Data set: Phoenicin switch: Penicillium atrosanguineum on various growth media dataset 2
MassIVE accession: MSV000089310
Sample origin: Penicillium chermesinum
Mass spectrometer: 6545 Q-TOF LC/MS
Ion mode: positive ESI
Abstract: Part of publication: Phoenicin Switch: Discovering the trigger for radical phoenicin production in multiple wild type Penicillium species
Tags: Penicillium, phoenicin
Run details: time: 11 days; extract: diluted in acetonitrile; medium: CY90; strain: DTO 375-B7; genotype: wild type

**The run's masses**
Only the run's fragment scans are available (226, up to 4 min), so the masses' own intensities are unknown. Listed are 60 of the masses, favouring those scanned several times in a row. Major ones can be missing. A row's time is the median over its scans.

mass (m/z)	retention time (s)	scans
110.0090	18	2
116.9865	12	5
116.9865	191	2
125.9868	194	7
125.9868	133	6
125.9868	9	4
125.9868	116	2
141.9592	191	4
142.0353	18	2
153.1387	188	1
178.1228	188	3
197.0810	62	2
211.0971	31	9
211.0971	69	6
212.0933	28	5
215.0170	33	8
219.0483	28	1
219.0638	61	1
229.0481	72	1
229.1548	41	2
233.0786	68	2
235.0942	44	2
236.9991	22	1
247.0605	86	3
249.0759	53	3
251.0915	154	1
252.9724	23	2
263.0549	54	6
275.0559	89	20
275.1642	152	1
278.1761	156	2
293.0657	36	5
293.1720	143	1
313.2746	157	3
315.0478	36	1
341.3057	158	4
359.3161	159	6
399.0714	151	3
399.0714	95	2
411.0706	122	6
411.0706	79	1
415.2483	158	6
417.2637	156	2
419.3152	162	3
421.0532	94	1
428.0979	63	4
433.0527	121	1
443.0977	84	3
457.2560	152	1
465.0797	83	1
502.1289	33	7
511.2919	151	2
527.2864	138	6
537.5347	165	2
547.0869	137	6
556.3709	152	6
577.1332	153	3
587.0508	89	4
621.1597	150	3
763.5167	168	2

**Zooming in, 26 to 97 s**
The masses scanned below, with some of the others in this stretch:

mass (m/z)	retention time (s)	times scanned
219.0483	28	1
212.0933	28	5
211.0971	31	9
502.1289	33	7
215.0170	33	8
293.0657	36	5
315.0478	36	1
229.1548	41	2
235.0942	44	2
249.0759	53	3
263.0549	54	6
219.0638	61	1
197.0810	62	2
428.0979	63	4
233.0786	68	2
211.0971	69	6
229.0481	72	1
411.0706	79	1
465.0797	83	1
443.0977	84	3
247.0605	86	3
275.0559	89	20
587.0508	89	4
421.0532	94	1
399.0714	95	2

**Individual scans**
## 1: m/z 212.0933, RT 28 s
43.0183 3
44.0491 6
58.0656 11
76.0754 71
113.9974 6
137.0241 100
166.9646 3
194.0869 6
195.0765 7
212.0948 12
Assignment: Likely formula C10H13NO4 ([M+H]+, ion C10H14NO4+). Estimated probability 0.97. Class: Benzene and substituted derivatives.
Ranked candidates for C10H13NO4 [M+H]+:
- 2,3-dihydroxy-N-(3-hydroxypropyl)benzamide, O=C(NCCCO)c1cccc(O)c1O 25%
- 2,5-dihydroxy-N-(3-hydroxypropyl)benzamide, O=C(NCCCO)c1cc(O)ccc1O (in silico) 3%
- other 72%

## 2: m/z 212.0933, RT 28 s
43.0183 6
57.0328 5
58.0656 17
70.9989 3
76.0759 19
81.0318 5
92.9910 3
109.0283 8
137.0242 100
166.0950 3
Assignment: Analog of methyl 2-[(2,3-dihydroxybenzoyl)amino]-3-hydroxypropanoate (COC(=O)C(CO)NC(=O)c1cccc(O)c1O); mass difference -43.9898, -CO2. That gives C10H13NO4 ([M+H]+). Treat the relationship as a lead only.

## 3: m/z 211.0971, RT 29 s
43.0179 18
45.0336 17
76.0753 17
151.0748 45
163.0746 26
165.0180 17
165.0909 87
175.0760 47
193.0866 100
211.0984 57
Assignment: Likely formula C11H14O4 ([M+H]+, ion C11H15O4+). Estimated probability 0.88.

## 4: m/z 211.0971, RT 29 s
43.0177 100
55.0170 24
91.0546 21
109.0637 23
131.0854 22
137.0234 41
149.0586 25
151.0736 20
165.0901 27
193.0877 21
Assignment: Likely formula C11H14O4 ([M+H]+, ion C11H15O4+). Estimated probability 0.92.
Ranked candidates for C11H14O4 [M+H]+:
- CC(=O)C1=COC2OCC3(O)CCC1C23 10%
- other 90%

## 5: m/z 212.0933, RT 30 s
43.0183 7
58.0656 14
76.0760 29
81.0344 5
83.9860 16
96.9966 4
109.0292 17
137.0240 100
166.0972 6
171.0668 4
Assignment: Likely formula C10H13NO4 ([M+H]+, ion C10H14NO4+). Estimated probability 0.96. Class: Benzene and substituted derivatives.
Ranked candidates for C10H13NO4 [M+H]+:
- 2,3-dihydroxy-N-(3-hydroxypropyl)benzamide, O=C(NCCCO)c1cccc(O)c1O 25%
- 2,5-dihydroxy-N-(3-hydroxypropyl)benzamide, O=C(NCCCO)c1cc(O)ccc1O (in silico) 3%
- other 72%

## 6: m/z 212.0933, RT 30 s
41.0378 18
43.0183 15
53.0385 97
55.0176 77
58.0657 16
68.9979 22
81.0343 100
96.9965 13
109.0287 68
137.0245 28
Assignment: Likely formula C10H13NO4 ([M+H]+, ion C10H14NO4+). Estimated probability 0.97. Class: Benzene and substituted derivatives.
Ranked candidates for C10H13NO4 [M+H]+:
- 2,3-dihydroxy-N-(3-hydroxypropyl)benzamide, O=C(NCCCO)c1cccc(O)c1O 32%
- 2,5-dihydroxy-N-(2-hydroxypropyl)benzamide, CC(O)CNC(=O)c1cc(O)ccc1O 4%
- 2,5-dihydroxy-N-(3-hydroxypropyl)benzamide, O=C(NCCCO)c1cc(O)ccc1O (in silico) 4%
- other 60%

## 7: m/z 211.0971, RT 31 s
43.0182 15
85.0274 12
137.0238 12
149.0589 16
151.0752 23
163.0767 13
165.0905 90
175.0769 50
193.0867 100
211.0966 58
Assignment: Likely formula C11H14O4 ([M+H]+, ion C11H15O4+). Estimated probability 0.90.

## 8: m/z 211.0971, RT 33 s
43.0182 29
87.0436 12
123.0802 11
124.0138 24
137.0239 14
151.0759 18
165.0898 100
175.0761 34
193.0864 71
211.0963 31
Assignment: Likely formula C11H14O4 ([M+H]+, ion C11H15O4+). Estimated probability 0.98.
Ranked candidates for C11H14O4 [M+H]+:
- CC(=O)C1=COC2OCC3(O)CCC1C23 21%
- Bicyclic diol, CC1=CC2=C(CO1)C(=O)C(C)(O)C(O)C2 3%
- other 76%

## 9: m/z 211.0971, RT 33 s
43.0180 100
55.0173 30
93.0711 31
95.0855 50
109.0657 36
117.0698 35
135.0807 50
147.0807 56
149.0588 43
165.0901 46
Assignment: Likely formula C11H14O4 ([M+H]+, ion C11H15O4+). Estimated probability 0.95.
Ranked candidates for C11H14O4 [M+H]+:
- CC(=O)C1=COC2OCC3(O)CCC1C23 8%
- Nemanecin C, CC1=CC2=CC(=O)C(C)(O)C(O)C2CO1 3%
- other 89%

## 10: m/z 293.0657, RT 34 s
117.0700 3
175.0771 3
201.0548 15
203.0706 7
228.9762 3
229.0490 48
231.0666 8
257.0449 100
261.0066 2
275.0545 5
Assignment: Likely formula C14H12O7 ([M+H]+, ion C14H13O7+). Estimated probability 0.98.

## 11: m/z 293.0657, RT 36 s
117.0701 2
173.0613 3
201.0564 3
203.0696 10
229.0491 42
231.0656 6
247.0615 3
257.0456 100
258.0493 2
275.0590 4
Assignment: Likely formula C14H12O7 ([M+H]+, ion C14H13O7+). Estimated probability 0.99.

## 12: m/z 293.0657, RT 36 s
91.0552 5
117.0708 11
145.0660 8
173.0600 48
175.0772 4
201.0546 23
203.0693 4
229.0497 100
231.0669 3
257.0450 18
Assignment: Likely formula C14H12O7 ([M+H]+, ion C14H13O7+). Estimated probability 0.98.

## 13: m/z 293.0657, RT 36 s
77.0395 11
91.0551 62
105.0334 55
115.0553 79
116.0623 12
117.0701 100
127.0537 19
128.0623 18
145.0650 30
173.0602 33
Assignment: Likely formula C14H12O7 ([M+H]+, ion C14H13O7+). Estimated probability 0.97.

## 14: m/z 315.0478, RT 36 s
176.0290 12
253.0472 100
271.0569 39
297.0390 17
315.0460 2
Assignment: Comes out with scan 10, and together they fit one molecule, C14H12O7, as [M+H]+ there and [M+Na]+ here. So this ion is probably C14H12NaO7+.

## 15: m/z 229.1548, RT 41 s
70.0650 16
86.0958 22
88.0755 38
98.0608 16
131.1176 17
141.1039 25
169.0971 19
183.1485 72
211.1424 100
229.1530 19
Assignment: Likely formula C11H20N2O3 ([M+H]+, ion C11H21N2O3+). Estimated probability 0.95.
Ranked candidates for C11H20N2O3 [M+H]+:
- CC(C)CC1NC(=O)C(CCCO)NC1=O (in silico) 9%
- 5S-hydroxynorvaline-S-Ile, CCC(C)C1NC(=O)C(CCCO)NC1=O 4%
- other 87%

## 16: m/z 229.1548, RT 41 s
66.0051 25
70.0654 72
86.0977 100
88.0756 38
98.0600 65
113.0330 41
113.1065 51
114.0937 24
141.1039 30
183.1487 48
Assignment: Likely formula C11H20N2O3 ([M+H]+, ion C11H21N2O3+). Estimated probability 0.99. Class: Carboxylic acids and derivatives.
Ranked candidates for C11H20N2O3 [M+H]+:
- CC(C)CC1NC(=O)C(C(C)CO)NC1=O (in silico) 8%
- CC(C)CC1NC(=O)C(CCCO)NC1=O (in silico) 4%
- 5S-hydroxynorvaline-S-Ile, CCC(C)C1NC(=O)C(CCCO)NC1=O 3%
- other 85%

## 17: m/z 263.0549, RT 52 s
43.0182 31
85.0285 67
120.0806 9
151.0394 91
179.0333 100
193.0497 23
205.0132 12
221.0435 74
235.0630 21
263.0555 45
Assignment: Likely formula C13H10O6 ([M+H]+, ion C13H11O6+). Estimated probability 0.90.
Ranked candidates for C13H10O6 [M+H]+:
- CC1=CC(=O)C(=Cc2c(O)cc(C)oc2=O)C(=O)O1 34%
- Erubescenschromone A, CC1=CC(=O)C2(COc3cc(O)c(O)cc3C2=O)O1 6%
- other 60%

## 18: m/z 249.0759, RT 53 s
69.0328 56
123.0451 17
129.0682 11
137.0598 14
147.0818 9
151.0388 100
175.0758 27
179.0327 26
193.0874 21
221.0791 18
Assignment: Best ion formula, uncertain: C13H13O5+. Estimated probability 0.81.

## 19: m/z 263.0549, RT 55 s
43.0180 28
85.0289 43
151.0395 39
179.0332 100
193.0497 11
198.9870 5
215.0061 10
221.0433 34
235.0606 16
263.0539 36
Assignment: Likely formula C13H10O6 ([M+H]+, ion C13H11O6+). Estimated probability 0.90.
Ranked candidates for C13H10O6 [M+H]+:
- CC1=CC(=O)C(=Cc2c(O)cc(C)oc2=O)C(=O)O1 34%
- Erubescenschromone A, CC1=CC(=O)C2(COc3cc(O)c(O)cc3C2=O)O1 6%
- other 60%

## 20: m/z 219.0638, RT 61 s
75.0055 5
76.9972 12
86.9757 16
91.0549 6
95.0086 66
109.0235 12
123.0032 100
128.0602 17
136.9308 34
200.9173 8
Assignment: Likely formula C10H12O4 ([M+Na]+, ion C10H12NaO4+). Another ion of the same compound would help confirm this. Estimated probability 0.84.

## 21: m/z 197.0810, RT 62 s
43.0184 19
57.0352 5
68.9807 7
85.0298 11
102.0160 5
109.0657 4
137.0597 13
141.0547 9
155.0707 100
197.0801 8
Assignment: Comes out with scan 20, and together they fit one molecule, C10H12O4, as [M+Na]+ there and [M+H]+ here. That would make the ion C10H13O4+.
Ranked candidates for C10H12O4 [M+H]+:
- Cantharidin, CC12C(=O)OC(=O)C1(C)C1CCC2O1 31%
- Decarestrictine F, CC1CC2OC2C=CC(=O)CC(=O)O1 4%
- 2,2-diacetylcyclohexane-1,4-dione, CC(=O)C1(C(C)=O)CC(=O)CCC1=O 4%
- other 61%

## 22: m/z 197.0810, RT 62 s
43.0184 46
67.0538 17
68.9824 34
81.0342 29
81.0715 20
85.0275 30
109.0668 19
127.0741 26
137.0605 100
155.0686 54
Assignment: Appears at about the same time as scan 20, and together they fit one molecule, C10H12O4, as [M+Na]+ there and [M+H]+ here. So this ion is probably C10H13O4+.
Ranked candidates:
- Decarestrictine F, CC1CC2OC2C=CC(=O)CC(=O)O1 as [M+H]+ 13%
- CC(=O)OC1CC(=O)C2=COCCC21 as [M+H]+ 8%
- Acetomycin, CC(=O)OC1OC(=O)C(C)(C(C)=O)C1C as [M+H-H2O]+ 4%
- other 75%

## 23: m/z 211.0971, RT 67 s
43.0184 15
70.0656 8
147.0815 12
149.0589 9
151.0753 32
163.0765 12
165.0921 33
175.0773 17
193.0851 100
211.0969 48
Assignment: Likely formula C11H14O4 ([M+H]+, ion C11H15O4+). Estimated probability 0.91.

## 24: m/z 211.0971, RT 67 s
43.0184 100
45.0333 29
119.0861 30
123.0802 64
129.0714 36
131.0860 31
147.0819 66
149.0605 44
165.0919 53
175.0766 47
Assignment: Best formula C11H14O4 as [M+H]+; not identified further.

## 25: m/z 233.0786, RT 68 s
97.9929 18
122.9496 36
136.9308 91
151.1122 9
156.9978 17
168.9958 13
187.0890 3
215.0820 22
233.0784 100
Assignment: Elutes with scan 23, and together they fit one molecule, C11H14O4, as [M+H]+ there and [M+Na]+ here. That would make the ion C11H14NaO4+.

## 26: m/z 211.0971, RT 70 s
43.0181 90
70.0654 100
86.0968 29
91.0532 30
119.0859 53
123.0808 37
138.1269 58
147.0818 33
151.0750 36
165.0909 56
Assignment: Neutral losses: CH2O2 to 165.0909, C2H4O2 to 151.0750, CH2O2 + H2O to 147.0818. By mass alone: 70.0654 C4H8N+, 43.0181 C2H3O+. Often a marker: 70.0654 (proline immonium); isomers are possible.

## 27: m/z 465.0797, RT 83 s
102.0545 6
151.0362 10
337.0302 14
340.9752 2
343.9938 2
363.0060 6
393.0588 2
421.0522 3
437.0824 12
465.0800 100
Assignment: Likely formula C22H18O10 ([M+Na]+, ion C22H18NaO10+). Another ion of the same compound would help confirm this. Estimated probability 0.91.

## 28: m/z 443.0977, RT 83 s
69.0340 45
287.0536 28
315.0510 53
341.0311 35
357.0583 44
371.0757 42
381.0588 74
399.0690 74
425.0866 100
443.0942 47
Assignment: Appears at about the same time as scan 27, and together they fit one molecule, C22H18O10, as [M+Na]+ there and [M+H]+ here. The ion is then C22H19O10+.

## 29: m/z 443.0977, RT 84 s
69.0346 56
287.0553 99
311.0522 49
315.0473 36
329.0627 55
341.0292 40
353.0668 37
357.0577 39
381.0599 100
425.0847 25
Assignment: Appears at about the same time as scan 27, and together they fit one molecule, C22H18O10, as [M+Na]+ there and [M+H]+ here. That would make the ion C22H19O10+.

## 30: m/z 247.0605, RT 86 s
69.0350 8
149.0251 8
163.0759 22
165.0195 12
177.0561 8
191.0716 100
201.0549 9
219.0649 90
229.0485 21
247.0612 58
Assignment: Ion formula C13H11O5+; adduct and structure open. Estimated probability 1.00.

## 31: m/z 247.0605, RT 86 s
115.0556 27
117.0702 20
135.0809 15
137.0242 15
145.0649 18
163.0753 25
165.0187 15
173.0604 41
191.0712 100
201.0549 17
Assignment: Ion formula C13H11O5+; adduct and structure open. Estimated probability 0.96.

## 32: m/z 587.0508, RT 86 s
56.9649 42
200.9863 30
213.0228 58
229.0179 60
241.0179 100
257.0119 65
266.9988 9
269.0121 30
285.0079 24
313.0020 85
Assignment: Candidate ion formulas, none certain: C15H24O22P+, score 0.09.

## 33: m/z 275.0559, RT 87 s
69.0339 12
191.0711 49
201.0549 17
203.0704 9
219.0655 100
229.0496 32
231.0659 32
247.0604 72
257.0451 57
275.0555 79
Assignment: Likely formula C14H10O6 ([M+H]+, ion C14H11O6+). Estimated probability 0.71.
Ranked candidates for C14H10O6 [M+H]+:
- 3,4,8,9-tetrahydroxy-1-methylbenzo[c]chromen-6-one, Cc1cc(O)c(O)c2oc(=O)c3cc(O)c(O)cc3c12 6%
- 3,4,9,10-tetrahydroxy-8-methylbenzo[c]chromen-6-one, Cc1cc2c(=O)oc3c(O)c(O)ccc3c2c(O)c1O 4%
- 1,2,3-trihydroxy-6-methoxyxanthen-9-one, COc1ccc2c(=O)c3c(O)c(O)c(O)cc3oc2c1 4%
- other 86%

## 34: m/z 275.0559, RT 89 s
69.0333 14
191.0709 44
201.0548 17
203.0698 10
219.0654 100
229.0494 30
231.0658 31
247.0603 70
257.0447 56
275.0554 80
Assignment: Best ion formula, uncertain: C14H11O6+. Estimated probability 0.80.

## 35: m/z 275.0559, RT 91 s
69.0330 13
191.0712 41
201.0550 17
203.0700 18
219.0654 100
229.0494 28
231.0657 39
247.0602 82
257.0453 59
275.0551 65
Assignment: Best ion formula, uncertain: C14H11O6+. Estimated probability 0.80.

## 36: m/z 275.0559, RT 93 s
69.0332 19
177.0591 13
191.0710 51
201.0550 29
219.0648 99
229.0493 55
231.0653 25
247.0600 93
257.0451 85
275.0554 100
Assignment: Best ion formula, uncertain: C14H11O6+. Estimated probability 0.80.

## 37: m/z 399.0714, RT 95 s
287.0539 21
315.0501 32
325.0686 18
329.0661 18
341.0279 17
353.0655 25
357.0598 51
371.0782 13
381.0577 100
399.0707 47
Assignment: Likely formula C20H14O9 ([M+H]+, ion C20H15O9+). Estimated probability 0.95.

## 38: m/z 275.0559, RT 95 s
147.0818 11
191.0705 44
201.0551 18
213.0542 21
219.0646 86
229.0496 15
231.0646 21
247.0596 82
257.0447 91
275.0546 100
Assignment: Likely formula C14H10O6 ([M+H]+, ion C14H11O6+). Estimated probability 0.71.
Ranked candidates for C14H10O6 [M+H]+:
- 3,4,8,9-tetrahydroxy-1-methylbenzo[c]chromen-6-one, Cc1cc(O)c(O)c2oc(=O)c3cc(O)c(O)cc3c12 6%
- 3,4,9,10-tetrahydroxy-8-methylbenzo[c]chromen-6-one, Cc1cc2c(=O)oc3c(O)c(O)ccc3c2c(O)c1O 4%
- 1,2,3-trihydroxy-6-methoxyxanthen-9-one, COc1ccc2c(=O)c3c(O)c(O)c(O)cc3oc2c1 4%
- other 86%

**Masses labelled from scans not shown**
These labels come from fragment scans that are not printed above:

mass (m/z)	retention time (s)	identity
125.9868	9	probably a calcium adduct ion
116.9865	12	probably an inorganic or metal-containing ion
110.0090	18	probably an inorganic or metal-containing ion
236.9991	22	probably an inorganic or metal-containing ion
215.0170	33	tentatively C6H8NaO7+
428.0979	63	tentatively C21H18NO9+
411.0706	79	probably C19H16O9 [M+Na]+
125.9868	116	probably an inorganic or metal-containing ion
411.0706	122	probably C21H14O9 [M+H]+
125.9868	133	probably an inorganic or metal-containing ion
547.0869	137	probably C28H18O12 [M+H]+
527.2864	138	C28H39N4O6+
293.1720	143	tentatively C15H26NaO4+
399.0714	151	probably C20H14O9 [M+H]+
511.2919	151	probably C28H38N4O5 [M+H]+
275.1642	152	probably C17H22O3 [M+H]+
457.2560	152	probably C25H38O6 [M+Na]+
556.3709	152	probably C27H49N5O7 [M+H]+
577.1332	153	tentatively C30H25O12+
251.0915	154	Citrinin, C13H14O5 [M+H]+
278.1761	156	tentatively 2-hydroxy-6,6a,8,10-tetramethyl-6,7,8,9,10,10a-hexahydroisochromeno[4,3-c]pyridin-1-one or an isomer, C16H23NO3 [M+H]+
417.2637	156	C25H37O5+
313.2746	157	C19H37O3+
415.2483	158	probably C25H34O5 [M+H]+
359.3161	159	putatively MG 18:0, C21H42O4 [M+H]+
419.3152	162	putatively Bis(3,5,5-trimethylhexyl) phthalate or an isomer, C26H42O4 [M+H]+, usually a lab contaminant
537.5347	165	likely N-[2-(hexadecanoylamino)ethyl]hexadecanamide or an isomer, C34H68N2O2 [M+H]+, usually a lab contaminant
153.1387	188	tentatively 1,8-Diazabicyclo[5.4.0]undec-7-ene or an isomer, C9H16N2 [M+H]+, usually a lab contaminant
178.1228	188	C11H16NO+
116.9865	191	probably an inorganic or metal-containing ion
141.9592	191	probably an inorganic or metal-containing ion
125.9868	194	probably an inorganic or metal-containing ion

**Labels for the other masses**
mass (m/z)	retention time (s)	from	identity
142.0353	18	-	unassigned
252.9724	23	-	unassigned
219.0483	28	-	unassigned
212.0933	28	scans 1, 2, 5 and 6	probably C10H13NO4 [M+H]+
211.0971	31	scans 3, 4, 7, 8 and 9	probably C11H14O4 [M+H]+
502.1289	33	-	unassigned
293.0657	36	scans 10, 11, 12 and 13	probably C14H12O7 [M+H]+
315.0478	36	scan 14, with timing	probably [M+Na]+ of the molecule that gives 293.0657 (C14H12O7)
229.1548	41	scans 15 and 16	probably C11H20N2O3 [M+H]+
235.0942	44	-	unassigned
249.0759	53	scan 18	tentatively C13H13O5+
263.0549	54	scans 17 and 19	probably C13H10O6 [M+H]+
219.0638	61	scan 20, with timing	probably [M+Na]+ of the molecule that gives 197.0810 (C10H12O4)
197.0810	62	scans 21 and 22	probably C10H12O4 [M+H]+
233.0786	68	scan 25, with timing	probably [M+Na]+ of the molecule that gives 211.0971 (C11H14O4)
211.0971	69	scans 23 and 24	probably C11H14O4 [M+H]+
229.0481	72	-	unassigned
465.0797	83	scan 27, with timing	probably [M+Na]+ of the molecule that gives 443.0977 (C22H18O10)
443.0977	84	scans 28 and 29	probably C22H18O10 [M+H]+
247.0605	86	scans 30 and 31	C13H11O5+
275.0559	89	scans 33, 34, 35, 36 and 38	probably C14H10O6 [M+H]+
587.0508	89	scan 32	unassigned
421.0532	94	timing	probably [M+Na]+ of the molecule that gives 399.0714 (C20H14O9)
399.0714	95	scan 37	probably C20H14O9 [M+H]+
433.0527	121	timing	probably [M+Na]+ of the molecule that gives 411.0706 (C21H14O9)
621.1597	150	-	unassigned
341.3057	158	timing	probably [M+H-H2O]+ of the molecule that gives 359.3161 (putatively MG 18:0)
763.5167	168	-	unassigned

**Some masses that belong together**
- At 36 s, 2 masses probably come from one molecule, C14H12O7: 293.0657 [M+H]+ and 315.0478 [M+Na]+.
- At 62 s, 2 masses probably come from one molecule, C10H12O4: 197.0810 [M+H]+ and 219.0638 [M+Na]+.
- At 69 s, 2 masses probably come from one molecule, C11H14O4: 211.0971 [M+H]+ and 233.0786 [M+Na]+.
- At 84 s, 2 masses probably come from one molecule, C22H18O10: 443.0977 [M+H]+ and 465.0797 [M+Na]+.
- At 95 s, 2 masses probably come from one molecule, C20H14O9: 399.0714 [M+H]+ and 421.0532 [M+Na]+.
- At 122 s, 2 masses probably come from one molecule, C21H14O9: 411.0706 [M+H]+ and 433.0527 [M+Na]+.
- At 159 s, 2 masses probably come from one molecule, putatively MG 18:0 (C21H42O4): 359.3161 [M+H]+ and 341.3057 [M+H-H2O]+.